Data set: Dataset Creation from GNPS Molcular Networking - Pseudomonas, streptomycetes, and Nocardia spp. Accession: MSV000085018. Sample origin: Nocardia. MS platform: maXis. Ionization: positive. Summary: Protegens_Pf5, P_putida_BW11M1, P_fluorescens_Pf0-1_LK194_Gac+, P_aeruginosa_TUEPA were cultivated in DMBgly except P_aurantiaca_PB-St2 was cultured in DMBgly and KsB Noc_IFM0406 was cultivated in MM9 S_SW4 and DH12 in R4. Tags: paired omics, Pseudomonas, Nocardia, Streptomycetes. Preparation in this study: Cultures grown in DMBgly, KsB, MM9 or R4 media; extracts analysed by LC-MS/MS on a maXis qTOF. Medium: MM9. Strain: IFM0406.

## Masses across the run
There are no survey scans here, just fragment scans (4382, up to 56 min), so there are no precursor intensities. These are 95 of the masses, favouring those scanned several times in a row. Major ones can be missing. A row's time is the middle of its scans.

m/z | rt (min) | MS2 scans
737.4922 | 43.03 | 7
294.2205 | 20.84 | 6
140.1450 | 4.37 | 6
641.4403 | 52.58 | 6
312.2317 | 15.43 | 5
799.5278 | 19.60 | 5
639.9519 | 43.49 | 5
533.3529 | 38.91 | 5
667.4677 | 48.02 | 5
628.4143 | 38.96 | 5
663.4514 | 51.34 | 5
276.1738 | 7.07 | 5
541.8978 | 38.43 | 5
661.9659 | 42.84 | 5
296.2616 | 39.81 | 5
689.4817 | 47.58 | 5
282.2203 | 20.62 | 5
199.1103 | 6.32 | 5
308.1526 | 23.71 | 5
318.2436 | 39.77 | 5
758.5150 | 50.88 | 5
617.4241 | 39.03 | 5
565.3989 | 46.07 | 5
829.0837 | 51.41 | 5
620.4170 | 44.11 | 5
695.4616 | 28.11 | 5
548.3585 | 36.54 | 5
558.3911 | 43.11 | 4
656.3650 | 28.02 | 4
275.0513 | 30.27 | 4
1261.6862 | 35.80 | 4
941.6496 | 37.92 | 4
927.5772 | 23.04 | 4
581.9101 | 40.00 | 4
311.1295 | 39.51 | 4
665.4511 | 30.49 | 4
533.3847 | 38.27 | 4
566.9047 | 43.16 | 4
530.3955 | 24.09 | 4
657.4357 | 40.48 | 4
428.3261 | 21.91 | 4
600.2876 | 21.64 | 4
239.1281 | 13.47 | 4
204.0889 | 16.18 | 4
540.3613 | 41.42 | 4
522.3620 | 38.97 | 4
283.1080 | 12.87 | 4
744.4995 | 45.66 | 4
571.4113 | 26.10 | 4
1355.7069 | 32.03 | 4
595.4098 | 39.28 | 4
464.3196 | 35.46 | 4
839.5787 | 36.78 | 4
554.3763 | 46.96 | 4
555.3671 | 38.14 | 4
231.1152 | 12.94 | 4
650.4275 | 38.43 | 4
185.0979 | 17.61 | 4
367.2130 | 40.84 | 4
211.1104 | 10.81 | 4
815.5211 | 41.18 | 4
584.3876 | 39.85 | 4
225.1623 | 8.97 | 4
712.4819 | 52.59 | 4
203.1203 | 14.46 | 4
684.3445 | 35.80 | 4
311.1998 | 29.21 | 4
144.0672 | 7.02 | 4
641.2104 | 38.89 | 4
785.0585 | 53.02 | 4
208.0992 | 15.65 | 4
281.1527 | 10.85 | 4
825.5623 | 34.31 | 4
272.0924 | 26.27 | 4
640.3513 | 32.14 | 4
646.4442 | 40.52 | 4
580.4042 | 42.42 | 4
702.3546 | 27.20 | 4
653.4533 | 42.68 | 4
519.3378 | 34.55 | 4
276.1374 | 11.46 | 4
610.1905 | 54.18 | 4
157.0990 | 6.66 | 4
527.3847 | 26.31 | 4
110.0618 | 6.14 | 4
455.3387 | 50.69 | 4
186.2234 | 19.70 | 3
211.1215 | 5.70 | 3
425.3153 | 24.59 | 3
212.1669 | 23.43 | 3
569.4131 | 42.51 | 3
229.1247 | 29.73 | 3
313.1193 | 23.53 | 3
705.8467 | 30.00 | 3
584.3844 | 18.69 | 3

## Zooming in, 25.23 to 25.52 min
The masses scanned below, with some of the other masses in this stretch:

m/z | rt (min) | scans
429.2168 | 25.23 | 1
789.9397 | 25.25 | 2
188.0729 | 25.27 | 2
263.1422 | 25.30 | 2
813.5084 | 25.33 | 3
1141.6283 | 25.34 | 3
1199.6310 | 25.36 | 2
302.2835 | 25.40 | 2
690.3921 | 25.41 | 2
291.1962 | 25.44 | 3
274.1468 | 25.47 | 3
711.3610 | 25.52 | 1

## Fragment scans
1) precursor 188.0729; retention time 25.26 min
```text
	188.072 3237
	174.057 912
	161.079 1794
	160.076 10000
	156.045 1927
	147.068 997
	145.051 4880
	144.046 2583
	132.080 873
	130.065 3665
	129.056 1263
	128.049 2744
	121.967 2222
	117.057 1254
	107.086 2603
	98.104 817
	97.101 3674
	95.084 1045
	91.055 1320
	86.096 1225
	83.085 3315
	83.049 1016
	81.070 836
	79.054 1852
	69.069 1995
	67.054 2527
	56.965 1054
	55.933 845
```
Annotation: Composition C11H10NO2+; not identified further.
Fragment ions: 67.054 = C5H7+ | 79.054 = C6H7+ | 83.049 = C5H7O+ | 91.055 = C7H7+ (C4H3NO2 lost) | 117.057 = C8H7N+• | 128.049 = C9H6N+ (C2H4O2 lost) | 130.065 = C9H8N+ (C2H2O2 lost) | 145.051 = C9H7NO+• | 156.045 = C10H6NO+ (CH4O lost) | 160.076 = C10H10NO+ (CO lost) | 188.072 = precursor

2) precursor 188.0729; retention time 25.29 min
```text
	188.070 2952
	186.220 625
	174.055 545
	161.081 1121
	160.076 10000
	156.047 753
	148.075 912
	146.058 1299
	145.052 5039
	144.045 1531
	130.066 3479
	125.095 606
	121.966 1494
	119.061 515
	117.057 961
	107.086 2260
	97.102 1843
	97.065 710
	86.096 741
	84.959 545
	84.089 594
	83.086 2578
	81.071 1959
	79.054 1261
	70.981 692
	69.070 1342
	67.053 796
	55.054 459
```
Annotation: Best ion formula, uncertain: C11H10NO2+.
Fragment ions: 67.053 = C5H7+ | 79.054 = C6H7+ | 130.066 = C9H8N+ (C2H2O2 lost) | 144.045 = C9H6NO+ (C2H4O lost) | 145.052 = C9H7NO+• | 160.076 = C10H10NO+ (CO lost) | 174.055 = C10H8NO2+ (CH2 lost) | 188.070 = precursor

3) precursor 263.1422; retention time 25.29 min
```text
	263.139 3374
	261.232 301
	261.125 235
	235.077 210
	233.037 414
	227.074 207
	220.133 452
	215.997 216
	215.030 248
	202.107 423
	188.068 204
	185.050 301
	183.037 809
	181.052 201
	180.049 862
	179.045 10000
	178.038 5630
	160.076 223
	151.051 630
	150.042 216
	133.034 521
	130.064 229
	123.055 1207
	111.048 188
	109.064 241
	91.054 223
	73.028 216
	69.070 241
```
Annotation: Likely metal adduct ion.

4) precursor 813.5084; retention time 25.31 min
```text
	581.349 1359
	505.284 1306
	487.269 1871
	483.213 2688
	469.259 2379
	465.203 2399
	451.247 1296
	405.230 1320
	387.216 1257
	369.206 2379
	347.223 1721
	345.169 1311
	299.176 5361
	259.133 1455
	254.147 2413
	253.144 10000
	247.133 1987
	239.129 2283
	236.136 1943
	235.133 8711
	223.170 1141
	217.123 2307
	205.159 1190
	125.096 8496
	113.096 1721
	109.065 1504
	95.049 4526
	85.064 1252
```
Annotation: Ion C43H73O14+, likely [M+H]+ of C43H72O14; structure open.
Fragment ions: 85.064 = C5H9O+ | 95.049 = C6H7O+ | 109.065 = C7H9O+ | 113.096 = C7H13O+ | 125.096 = C8H13O+ | 205.159 = C14H21O+ | 217.123 = C14H17O2+ | 223.170 = C14H23O2+ | 235.133 = C14H19O3+ | 239.129 = C13H19O4+ | 247.133 = C15H19O3+ | 253.144 = C14H21O4+ | 259.133 = C16H19O3+ | 345.169 = C20H25O5+ | 347.223 = C21H31O4+ | 369.206 = C23H29O4+ | 387.216 = C23H31O5+ | 405.230 = C23H33O6+

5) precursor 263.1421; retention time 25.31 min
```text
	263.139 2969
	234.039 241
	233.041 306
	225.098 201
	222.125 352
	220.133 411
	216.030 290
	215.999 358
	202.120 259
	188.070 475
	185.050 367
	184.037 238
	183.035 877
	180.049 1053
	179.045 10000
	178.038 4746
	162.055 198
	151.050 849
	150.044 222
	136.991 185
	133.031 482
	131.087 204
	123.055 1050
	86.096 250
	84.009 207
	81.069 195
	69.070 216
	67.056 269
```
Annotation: Likely metal adduct ion.

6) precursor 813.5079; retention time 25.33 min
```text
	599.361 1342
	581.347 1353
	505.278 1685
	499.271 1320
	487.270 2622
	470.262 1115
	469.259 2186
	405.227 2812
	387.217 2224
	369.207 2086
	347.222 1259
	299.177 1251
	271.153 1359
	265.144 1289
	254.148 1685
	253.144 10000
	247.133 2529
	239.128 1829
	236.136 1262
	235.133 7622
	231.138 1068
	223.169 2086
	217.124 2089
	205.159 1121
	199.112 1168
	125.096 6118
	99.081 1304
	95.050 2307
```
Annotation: Ion C43H73O14+, likely [M+H]+ of C43H72O14; structure open.
Fragment ions: 95.050 = C6H7O+ | 99.081 = C6H11O+ | 125.096 = C8H13O+ | 199.112 = C14H15O+ | 205.159 = C14H21O+ | 217.124 = C14H17O2+ | 223.169 = C14H23O2+ | 231.138 = C15H19O2+ | 235.133 = C14H19O3+ | 239.128 = C13H19O4+ | 247.133 = C15H19O3+ | 253.144 = C14H21O4+ | 265.144 = C15H21O4+ | 271.153 = C14H23O5+ | 347.222 = C21H31O4+ | 369.207 = C23H29O4+ | 387.217 = C23H31O5+ | 405.227 = C23H33O6+ | 505.278 = C28H41O8+ | 599.361 = C28H55O13+

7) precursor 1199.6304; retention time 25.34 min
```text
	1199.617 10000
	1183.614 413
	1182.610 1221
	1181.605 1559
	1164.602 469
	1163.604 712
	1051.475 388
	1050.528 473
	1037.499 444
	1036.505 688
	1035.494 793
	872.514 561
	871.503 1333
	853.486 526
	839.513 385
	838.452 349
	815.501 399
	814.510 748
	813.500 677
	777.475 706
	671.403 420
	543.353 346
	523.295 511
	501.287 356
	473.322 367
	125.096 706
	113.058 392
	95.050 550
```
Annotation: Neutral losses: H2O to 1181.605, 2 H2O to 1163.604. By mass alone: 95.050 C6H7O+. No formula scored well. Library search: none.

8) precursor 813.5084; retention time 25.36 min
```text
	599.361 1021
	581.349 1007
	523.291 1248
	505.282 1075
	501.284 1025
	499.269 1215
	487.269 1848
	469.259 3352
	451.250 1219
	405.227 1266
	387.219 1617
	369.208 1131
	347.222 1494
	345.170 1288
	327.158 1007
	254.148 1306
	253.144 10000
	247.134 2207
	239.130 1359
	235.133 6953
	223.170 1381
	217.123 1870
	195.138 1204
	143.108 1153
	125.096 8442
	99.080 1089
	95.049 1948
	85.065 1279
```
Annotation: Ion C43H73O14+, likely [M+H]+ of C43H72O14; structure open.
Fragment ions: 85.065 = C5H9O+ | 95.049 = C6H7O+ | 99.080 = C6H11O+ | 125.096 = C8H13O+ | 143.108 = C8H15O2+ | 195.138 = C12H19O2+ | 217.123 = C14H17O2+ | 223.170 = C14H23O2+ | 235.133 = C14H19O3+ | 239.130 = C13H19O4+ | 247.134 = C15H19O3+ | 253.144 = C14H21O4+ | 327.158 = C20H23O4+ | 345.170 = C20H25O5+ | 347.222 = C21H31O4+ | 369.208 = C23H29O4+ | 387.219 = C23H31O5+ | 405.227 = C23H33O6+ | 505.282 = C28H41O8+ | 523.291 = C28H43O9+ | 599.361 = C28H55O13+

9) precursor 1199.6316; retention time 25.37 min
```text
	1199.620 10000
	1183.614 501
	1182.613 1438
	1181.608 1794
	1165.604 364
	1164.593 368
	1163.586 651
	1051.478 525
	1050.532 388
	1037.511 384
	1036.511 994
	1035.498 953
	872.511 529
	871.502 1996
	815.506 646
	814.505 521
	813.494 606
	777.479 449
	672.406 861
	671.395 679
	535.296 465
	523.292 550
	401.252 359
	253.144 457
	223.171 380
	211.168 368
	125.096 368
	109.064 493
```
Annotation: Neutral losses: H2O to 1181.608. No formula scored well. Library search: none.

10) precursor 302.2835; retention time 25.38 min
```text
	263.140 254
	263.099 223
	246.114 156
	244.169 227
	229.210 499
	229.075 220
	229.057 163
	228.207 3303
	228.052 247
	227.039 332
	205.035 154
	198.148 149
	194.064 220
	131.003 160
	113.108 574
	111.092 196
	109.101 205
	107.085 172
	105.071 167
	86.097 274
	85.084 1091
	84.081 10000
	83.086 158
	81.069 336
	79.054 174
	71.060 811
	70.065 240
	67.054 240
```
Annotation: By mass alone: 84.081 C5H10N+, 71.060 C3H7N2+. Candidate ion formulas, none certain: C16H36N3O2+ 0.09. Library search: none.

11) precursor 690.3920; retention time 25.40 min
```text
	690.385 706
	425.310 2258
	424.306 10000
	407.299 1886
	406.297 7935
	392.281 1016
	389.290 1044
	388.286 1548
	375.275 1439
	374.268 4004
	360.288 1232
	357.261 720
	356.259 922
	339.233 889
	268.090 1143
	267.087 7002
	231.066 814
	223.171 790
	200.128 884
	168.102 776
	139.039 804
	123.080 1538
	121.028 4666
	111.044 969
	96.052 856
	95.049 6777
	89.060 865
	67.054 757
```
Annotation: Ion C37H56NO11+, likely [M+H]+ of C37H55NO11; structure open.
Fragment ions: 67.054 = C5H7+ | 95.049 = C6H7O+ | 111.044 = C6H7O2+ | 121.028 = C7H5O2+ | 123.080 = C8H11O+ | 139.039 = C7H7O3+ | 168.102 = C9H14NO2+ | 200.128 = C10H18NO3+ | 223.171 = C14H23O2+ | 231.066 = C13H11O4+ | 267.087 = C13H15O6+ | 339.233 = C23H31O2+ | 356.259 = C23H34NO2+ | 357.261 = C20H37O5+ | 360.288 = C23H38NO2+ | 374.268 = C23H36NO3+ | 375.275 = C20H39O6+ | 388.286 = C24H38NO3+ | 389.290 = C21H41O6+ | 392.281 = C23H38NO4+ | 406.297 = C24H40NO4+ | 424.306 = C24H42NO5+ | 690.385 = precursor

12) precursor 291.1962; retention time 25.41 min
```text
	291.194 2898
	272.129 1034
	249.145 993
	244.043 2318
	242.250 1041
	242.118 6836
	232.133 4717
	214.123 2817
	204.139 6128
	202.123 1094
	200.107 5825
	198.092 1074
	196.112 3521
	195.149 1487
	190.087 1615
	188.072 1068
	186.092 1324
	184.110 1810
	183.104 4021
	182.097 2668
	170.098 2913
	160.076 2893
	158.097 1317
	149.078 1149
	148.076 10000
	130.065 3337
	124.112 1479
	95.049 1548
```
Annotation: By mass alone: 124.112 C8H14N+. No formula scored well. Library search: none.

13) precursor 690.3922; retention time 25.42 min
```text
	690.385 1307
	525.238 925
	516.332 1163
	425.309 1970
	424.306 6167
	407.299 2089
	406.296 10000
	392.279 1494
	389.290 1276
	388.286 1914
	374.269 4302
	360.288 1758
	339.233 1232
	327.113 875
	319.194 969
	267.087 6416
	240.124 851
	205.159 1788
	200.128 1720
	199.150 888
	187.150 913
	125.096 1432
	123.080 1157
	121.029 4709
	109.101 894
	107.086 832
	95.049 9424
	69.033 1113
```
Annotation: Ion C37H56NO11+, likely [M+H]+ of C37H55NO11; structure open.
Fragment ions: 69.033 = C4H5O+ | 95.049 = C6H7O+ | 107.086 = C8H11+ | 109.101 = C8H13+ | 121.029 = C7H5O2+ | 123.080 = C8H11O+ | 125.096 = C8H13O+ | 199.150 = C15H19+ | 200.128 = C10H18NO3+ | 205.159 = C14H21O+ | 240.124 = C12H18NO4+ | 267.087 = C13H15O6+ | 339.233 = C23H31O2+ | 360.288 = C23H38NO2+ | 374.269 = C23H36NO3+ | 388.286 = C24H38NO3+ | 389.290 = C21H41O6+ | 392.279 = C23H38NO4+ | 406.296 = C24H40NO4+ | 424.306 = C24H42NO5+ | 516.332 = C30H46NO6+ | 690.385 = precursor

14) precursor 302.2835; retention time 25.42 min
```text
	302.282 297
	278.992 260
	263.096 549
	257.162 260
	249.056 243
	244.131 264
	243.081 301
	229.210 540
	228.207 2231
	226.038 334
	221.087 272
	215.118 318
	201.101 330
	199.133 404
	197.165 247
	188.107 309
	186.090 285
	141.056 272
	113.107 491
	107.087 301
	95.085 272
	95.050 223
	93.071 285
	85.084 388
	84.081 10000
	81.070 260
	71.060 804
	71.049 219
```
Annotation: By mass alone: 84.081 C5H10N+, 71.060 C3H7N2+. Candidate ion formulas, none certain: C16H36N3O2+ 0.14. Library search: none.

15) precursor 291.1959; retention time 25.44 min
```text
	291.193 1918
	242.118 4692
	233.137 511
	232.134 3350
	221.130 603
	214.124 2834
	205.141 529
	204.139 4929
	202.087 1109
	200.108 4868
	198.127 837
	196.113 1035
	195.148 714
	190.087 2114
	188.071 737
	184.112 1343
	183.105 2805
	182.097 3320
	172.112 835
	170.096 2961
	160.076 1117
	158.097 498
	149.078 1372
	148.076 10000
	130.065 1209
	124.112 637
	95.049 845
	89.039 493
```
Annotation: By mass alone: 124.112 C8H14N+. No formula scored well. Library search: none.

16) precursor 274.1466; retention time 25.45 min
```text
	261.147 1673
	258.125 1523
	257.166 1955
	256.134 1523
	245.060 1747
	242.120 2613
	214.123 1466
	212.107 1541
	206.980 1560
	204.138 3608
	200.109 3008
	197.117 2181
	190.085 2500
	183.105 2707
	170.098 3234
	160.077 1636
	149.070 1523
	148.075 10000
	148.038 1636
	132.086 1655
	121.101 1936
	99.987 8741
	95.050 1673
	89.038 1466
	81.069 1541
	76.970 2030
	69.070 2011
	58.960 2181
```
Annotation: Ion C16H20NO3+, likely [M+H]+ of C16H19NO3; structure open.
Fragment ions: 69.070 = C5H9+ | 81.069 = C6H9+ | 89.038 = C7H5+ | 95.050 = C6H7O+ | 121.101 = C9H13+ | 148.038 = C8H6NO2+ | 148.075 = C9H10NO+ | 160.077 = C10H10NO+ | 183.105 = C13H13N+• | 190.085 = C11H12NO2+ (C5H8O lost) | 197.117 = C11H17O3+ (C5H3N lost) | 204.138 = C13H18NO+ (C3H2O2 lost) | 212.107 = C14H14NO+ (C2H6O2 lost) | 214.123 = C14H16NO+ (C2H4O2 lost) | 256.134 = C16H18NO2+ (H2O lost) | 258.125 = C16H18O3+•
Candidates, with the chance of each: beta-ERYTHROIDINE, COC1C=CC2=CCN3CCC4=C(CC(=O)OC4)C23C1 as [M+H]+: 17% | Obscurolide-B4, CC=CC(O)C1OC(=O)CC1Nc1ccc(COC)cc1 as [M+H-H2O]+: 6% | none of these: 77%

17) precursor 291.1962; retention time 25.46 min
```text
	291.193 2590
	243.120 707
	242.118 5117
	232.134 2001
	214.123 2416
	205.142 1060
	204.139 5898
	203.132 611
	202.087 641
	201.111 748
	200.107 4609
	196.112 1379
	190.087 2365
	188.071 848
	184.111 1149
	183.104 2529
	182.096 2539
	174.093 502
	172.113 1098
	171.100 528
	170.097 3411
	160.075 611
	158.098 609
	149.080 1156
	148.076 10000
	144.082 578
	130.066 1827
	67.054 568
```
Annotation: Best ion formula, uncertain: C18H27O3+. The call may need more than this one scan. Much of the strong signal is not assigned to this ion.

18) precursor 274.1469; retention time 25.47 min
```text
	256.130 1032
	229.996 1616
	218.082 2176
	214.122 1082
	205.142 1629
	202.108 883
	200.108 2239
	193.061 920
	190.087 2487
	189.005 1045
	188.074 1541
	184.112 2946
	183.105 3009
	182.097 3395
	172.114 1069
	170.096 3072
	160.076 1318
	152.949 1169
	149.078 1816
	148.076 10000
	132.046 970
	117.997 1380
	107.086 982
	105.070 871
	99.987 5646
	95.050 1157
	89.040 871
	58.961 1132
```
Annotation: Ion C16H20NO3+, likely [M+H]+ of C16H19NO3; structure open.
Fragment ions: 95.050 = C6H7O+ | 105.070 = C8H9+ | 107.086 = C8H11+ | 148.076 = C9H10NO+ | 160.076 = C10H10NO+ | 170.096 = C12H12N+ | 182.097 = C13H12N+ (C3H8O3 lost) | 183.105 = C13H13N+• | 184.112 = C13H14N+ (C3H6O3 lost) | 190.087 = C11H12NO2+ (C5H8O lost) | 200.108 = C13H14NO+ (C3H6O2 lost) | 214.122 = C14H16NO+ (C2H4O2 lost) | 218.082 = C12H12NO3+ (C4H8 lost)
Candidates, with the chance of each: beta-ERYTHROIDINE, COC1C=CC2=CCN3CCC4=C(CC(=O)OC4)C23C1 as [M+H]+: 11% | Lunacrine, COc1cccc2c(=O)c3c(n(C)c12)OC(C(C)C)C3 as [M+H]+: 6% | Obscurolide A4, COCc1ccc(NC2CC(=O)OC2C=CC(C)O)cc1 as [M+H-H2O]+: 4% | none of these: 79%

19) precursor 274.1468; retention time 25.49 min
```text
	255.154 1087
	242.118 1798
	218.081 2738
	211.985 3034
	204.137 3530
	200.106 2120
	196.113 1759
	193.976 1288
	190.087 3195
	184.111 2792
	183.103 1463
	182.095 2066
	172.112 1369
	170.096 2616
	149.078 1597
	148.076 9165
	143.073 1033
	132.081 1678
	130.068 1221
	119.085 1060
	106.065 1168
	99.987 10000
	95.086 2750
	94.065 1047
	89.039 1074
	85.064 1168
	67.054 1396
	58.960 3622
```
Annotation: Ion C16H20NO3+, likely [M+H]+ of C16H19NO3; structure open.
Fragment ions: 67.054 = C5H7+ | 85.064 = C5H9O+ | 89.039 = C7H5+ | 94.065 = C6H8N+ | 95.086 = C7H11+ | 106.065 = C7H8N+ | 119.085 = C9H11+ | 132.081 = C9H10N+ | 143.073 = C10H9N+• | 148.076 = C9H10NO+ | 170.096 = C12H12N+ | 172.112 = C12H14N+ | 182.095 = C10H14O3+• | 183.103 = C10H15O3+ (C6H5N lost) | 184.111 = C13H14N+ (C3H6O3 lost) | 190.087 = C11H12NO2+ (C5H8O lost) | 196.113 = C14H14N+ (C2H6O3 lost) | 204.137 = C13H18NO+ (C3H2O2 lost) | 218.081 = C12H12NO3+ (C4H8 lost) | 242.118 = C15H16NO2+ (CH4O lost)
Candidates for C16H19NO3 [M+H]+, with the chance of each: Prodolic acid, CCCC1(CC(=O)O)OCCc2c1[nH]c1ccccc21: 21% | beta-ERYTHROIDINE, COC1C=CC2=CCN3CCC4=C(CC(=O)OC4)C23C1: 11% | COC(=O)CCc1ccc2c(c1)NC(=O)C1CCCC21: 4% | none of these: 64%

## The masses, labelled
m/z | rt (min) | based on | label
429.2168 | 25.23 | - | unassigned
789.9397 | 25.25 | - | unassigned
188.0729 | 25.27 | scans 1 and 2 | C11H10NO2+
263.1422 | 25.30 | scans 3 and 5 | probably a metal adduct ion
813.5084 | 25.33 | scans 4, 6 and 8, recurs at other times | probably C43H72O14 [M+H]+ (perhaps background, or a peak's tail)
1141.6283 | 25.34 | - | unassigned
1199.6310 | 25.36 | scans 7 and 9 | unassigned
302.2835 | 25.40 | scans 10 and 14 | unassigned
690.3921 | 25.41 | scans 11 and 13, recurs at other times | probably C37H55NO11 [M+H]+ (perhaps background, or a peak's tail)
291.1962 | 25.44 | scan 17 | tentatively C18H27O3+ (the spectrum may be mixed)
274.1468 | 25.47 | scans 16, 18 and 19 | probably C16H19NO3 [M+H]+
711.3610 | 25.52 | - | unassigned